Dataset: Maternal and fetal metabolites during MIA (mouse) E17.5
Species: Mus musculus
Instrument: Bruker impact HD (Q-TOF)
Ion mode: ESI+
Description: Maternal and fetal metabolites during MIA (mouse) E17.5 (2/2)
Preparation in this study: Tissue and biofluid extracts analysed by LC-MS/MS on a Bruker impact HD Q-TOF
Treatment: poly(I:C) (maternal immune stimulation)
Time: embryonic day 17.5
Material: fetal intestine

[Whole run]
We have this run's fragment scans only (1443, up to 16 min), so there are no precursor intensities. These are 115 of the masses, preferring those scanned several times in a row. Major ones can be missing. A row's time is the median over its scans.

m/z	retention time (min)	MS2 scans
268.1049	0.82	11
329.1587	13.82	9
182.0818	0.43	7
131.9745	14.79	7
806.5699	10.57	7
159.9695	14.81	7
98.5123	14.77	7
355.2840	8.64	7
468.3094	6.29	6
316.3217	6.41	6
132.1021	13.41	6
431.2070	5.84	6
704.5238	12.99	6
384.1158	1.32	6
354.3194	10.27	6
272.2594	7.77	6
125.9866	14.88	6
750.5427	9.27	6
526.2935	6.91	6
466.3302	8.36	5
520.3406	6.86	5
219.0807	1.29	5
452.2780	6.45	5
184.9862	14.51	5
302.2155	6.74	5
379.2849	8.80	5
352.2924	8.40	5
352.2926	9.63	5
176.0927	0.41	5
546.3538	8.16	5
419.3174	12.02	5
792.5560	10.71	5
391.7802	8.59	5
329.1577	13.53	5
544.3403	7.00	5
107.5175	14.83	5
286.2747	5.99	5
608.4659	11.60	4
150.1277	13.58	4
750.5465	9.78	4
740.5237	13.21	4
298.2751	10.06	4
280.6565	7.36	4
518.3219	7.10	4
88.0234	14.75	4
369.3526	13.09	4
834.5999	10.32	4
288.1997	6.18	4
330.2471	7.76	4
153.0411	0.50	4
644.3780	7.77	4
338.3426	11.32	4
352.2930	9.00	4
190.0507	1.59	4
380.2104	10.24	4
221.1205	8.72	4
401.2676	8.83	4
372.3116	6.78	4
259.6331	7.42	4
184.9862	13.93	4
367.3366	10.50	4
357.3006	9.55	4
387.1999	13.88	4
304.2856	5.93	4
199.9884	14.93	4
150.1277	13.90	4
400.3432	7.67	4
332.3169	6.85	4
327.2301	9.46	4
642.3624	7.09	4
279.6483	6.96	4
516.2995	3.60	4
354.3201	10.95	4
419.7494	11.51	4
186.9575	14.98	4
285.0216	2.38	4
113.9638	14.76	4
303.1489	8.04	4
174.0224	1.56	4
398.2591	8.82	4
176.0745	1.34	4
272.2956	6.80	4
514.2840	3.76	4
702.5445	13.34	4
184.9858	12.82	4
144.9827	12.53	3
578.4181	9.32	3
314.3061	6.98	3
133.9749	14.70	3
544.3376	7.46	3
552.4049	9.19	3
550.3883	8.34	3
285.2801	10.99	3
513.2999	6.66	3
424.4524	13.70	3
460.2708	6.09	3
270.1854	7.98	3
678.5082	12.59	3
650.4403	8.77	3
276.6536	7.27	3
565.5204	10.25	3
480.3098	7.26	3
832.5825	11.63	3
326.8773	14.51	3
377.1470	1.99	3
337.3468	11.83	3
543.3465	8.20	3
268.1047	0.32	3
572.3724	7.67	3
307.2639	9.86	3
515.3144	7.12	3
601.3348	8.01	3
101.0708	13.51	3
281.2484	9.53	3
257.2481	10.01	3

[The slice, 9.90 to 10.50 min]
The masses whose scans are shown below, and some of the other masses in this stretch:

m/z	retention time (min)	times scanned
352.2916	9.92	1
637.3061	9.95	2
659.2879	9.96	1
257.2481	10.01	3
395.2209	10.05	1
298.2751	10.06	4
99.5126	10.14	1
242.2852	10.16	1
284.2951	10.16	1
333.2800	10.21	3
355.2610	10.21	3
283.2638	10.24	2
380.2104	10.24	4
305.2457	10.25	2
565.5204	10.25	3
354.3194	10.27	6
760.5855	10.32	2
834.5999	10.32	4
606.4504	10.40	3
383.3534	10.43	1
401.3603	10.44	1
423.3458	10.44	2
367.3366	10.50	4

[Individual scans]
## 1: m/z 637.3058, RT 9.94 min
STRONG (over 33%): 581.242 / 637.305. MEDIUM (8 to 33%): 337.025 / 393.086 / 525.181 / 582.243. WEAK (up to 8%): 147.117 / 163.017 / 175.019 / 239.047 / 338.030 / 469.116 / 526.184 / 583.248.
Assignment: Neutral losses: C4H8 to 581.242. Ion formula probably C33H51O8P2+.
Structure candidates for C33H50O8P2 [M+H]+, most likely first:
- CC(C)(C)c1ccc(OP2(=O)OCC3(CO2)COP(=O)(Oc2ccc(C(C)(C)C)cc2C(C)(C)C)OC3)c(C(C)(C)C)c1 28%
- none of these 72%

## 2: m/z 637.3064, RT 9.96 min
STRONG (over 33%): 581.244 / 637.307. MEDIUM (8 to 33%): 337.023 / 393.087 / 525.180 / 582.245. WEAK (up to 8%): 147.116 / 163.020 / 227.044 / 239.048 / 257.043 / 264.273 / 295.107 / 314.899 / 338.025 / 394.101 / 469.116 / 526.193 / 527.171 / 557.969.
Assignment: Neutral losses: C4H8 to 581.244. Ion formula probably C33H51O8P2+.
Structure candidates for C33H50O8P2 [M+H]+, most likely first:
- CC(C)(C)c1ccc(OP2(=O)OCC3(CO2)COP(=O)(Oc2ccc(C(C)(C)C)cc2C(C)(C)C)OC3)c(C(C)(C)C)c1 28%
- none of these 72%

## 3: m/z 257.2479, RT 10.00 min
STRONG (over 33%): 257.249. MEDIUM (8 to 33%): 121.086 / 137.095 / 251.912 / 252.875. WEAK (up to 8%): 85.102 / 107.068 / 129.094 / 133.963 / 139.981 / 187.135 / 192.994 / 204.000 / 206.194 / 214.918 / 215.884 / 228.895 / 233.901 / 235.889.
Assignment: The ion is C16H33O2+. This scan alone may not settle the call.

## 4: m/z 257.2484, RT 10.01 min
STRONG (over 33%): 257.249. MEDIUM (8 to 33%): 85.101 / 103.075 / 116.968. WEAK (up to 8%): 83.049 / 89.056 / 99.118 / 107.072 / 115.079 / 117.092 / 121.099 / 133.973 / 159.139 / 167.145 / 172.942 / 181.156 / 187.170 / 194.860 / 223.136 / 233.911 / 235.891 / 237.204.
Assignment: Likely formula C16H32O2 ([M+H]+, ion C16H33O2+).

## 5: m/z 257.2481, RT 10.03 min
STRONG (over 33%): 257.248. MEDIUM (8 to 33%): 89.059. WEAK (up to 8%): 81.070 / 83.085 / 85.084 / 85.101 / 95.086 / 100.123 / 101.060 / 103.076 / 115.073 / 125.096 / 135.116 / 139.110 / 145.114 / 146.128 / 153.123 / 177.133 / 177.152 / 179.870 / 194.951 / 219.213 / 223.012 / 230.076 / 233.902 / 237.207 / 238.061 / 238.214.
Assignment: Likely formula C16H32O2 ([M+H]+, ion C16H33O2+).

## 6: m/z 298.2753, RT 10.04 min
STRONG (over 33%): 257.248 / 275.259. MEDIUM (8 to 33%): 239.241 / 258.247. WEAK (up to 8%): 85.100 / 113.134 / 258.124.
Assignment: The ion is C18H36NO2+. This scan alone may not settle the call.

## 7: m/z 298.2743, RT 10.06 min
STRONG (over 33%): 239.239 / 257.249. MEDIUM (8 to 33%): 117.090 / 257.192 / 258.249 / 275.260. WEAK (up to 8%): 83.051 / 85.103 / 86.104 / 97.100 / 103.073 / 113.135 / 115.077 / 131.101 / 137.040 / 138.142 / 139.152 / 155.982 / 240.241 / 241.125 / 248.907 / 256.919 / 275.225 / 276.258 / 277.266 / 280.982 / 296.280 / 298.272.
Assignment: The ion is C18H36NO2+. This scan alone may not settle the call.

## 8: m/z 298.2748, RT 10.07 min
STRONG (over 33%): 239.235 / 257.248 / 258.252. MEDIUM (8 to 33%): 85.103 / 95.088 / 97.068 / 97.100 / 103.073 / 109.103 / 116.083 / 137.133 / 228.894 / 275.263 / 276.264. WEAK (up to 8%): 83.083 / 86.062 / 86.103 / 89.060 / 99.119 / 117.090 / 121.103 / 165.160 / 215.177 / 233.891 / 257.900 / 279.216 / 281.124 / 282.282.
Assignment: The ion is C18H36NO2+. This scan alone may not settle the call.

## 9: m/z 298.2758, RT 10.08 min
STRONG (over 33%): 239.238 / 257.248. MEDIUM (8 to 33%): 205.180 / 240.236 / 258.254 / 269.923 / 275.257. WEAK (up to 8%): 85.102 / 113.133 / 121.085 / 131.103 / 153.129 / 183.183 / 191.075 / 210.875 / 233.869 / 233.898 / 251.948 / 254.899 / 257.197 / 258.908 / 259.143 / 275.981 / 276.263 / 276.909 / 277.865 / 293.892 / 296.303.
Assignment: The ion is C18H36NO2+. This scan alone may not settle the call.

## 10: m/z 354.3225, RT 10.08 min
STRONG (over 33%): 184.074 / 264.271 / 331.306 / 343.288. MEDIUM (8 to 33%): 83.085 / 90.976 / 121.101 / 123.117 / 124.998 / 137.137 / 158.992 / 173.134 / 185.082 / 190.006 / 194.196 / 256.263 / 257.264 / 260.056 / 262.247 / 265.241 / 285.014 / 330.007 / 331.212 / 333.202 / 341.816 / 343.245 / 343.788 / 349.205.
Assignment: By mass alone: 123.117 C9H15+, 121.101 C9H13+, 83.085 C6H11+. Formula: undetermined. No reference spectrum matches.

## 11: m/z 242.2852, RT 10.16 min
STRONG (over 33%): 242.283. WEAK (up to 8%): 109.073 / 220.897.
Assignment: Ion formula probably C16H36N+. This scan alone may not settle the call.

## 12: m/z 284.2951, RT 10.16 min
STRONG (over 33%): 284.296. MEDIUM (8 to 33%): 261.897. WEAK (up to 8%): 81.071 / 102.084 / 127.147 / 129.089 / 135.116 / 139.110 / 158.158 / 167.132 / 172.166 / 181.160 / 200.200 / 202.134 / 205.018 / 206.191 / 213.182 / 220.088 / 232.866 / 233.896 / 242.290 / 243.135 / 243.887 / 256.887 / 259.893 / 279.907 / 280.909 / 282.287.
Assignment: Ion formula probably C18H38NO+.

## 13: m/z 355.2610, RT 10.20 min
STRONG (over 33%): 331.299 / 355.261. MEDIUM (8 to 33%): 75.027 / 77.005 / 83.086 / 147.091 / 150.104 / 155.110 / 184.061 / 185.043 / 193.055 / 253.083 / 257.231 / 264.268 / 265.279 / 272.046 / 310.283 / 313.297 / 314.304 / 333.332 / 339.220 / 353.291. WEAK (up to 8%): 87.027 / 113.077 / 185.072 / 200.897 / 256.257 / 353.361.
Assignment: The ion is C22H36NaO2+. This ion alone may not settle the call.

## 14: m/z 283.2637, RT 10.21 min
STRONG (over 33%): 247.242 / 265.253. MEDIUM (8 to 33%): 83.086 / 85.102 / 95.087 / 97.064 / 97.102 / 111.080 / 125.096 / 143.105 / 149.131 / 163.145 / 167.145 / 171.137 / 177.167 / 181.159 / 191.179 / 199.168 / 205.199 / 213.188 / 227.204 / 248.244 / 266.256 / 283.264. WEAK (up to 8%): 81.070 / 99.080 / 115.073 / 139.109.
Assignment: The ion is C18H35O2+.

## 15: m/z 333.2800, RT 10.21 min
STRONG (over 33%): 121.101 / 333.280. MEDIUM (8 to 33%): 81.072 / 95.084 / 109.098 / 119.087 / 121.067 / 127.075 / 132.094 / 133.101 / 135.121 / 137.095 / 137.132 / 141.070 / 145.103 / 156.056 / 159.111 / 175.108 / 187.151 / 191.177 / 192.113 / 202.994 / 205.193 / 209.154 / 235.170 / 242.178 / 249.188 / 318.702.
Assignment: The ion is C22H37O2+.

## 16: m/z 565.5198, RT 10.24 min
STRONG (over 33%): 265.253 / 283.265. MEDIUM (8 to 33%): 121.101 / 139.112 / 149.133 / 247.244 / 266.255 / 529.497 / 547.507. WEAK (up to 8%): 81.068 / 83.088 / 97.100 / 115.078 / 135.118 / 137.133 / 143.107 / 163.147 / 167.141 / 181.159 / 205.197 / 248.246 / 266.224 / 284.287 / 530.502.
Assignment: The ion is C36H69O4+.

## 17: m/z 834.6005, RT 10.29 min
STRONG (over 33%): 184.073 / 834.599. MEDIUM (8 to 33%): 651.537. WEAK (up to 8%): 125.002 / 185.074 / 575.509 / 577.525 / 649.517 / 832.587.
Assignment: Level 3: PC 40:6 | C48H84NO8P | [M+H]+. Sum composition; the individual chains are not resolved.

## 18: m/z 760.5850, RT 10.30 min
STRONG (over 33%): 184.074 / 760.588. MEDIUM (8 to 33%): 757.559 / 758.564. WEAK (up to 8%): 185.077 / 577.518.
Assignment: Fragments are those of a phosphatidylcholine. Mass fits PC 34:1, C42H82NO8P, as [M+H]+. Sum composition; the individual chains are not resolved.

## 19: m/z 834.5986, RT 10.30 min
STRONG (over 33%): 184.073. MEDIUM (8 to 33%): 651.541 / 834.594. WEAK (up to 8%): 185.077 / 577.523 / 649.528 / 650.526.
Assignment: [M+H]+ of PC 40:6, C48H84NO8P (rule-based lipid annotation). Sum composition; the individual chains are not resolved.

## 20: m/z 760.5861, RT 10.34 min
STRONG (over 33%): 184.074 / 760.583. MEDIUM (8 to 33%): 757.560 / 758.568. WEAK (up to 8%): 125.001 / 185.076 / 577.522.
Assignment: Level 3: PC 34:1 | C42H82NO8P | [M+H]+.

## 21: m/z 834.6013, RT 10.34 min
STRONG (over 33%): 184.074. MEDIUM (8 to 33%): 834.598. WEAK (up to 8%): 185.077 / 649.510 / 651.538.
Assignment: [M+H]+ of PC 40:6, C48H84NO8P (rule-based lipid annotation).

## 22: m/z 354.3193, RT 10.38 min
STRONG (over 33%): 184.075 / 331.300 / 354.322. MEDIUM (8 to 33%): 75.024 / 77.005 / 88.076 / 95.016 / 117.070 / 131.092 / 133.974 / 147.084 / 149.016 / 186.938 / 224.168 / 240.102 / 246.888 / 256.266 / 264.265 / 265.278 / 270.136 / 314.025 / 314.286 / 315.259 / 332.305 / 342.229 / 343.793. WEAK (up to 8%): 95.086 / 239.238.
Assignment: By mass alone: 117.070 C9H9+, 95.086 C7H11+, 88.076 C4H10NO+. Formula: undetermined. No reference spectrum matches.

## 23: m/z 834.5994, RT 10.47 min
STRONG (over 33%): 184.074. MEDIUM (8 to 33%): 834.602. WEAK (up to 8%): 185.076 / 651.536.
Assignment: Fragments are those of a phosphatidylcholine. Mass fits PC 40:6, C48H84NO8P, as [M+H]+.

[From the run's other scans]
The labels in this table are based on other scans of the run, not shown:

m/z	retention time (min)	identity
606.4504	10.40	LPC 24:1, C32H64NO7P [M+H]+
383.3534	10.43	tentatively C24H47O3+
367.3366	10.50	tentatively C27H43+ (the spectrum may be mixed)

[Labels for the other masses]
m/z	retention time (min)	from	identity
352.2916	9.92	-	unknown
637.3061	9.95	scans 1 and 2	tentatively C33H51O8P2+
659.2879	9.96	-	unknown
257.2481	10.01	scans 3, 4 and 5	probably C16H32O2 [M+H]+
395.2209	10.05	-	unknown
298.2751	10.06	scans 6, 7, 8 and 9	probably C18H36NO2+
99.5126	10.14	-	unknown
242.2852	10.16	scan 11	tentatively C16H36N+
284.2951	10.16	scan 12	tentatively C18H38NO+
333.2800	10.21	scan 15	probably C22H37O2+
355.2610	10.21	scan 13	probably C22H36NaO2+
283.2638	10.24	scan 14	C18H35O2+
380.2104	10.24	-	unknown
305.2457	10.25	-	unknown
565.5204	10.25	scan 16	C36H69O4+
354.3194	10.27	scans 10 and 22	unknown
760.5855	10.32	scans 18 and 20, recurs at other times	PC 34:1, C42H82NO8P [M+H]+ (perhaps background, or a peak's tail)
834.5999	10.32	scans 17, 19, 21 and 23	PC 40:6, C48H84NO8P [M+H]+
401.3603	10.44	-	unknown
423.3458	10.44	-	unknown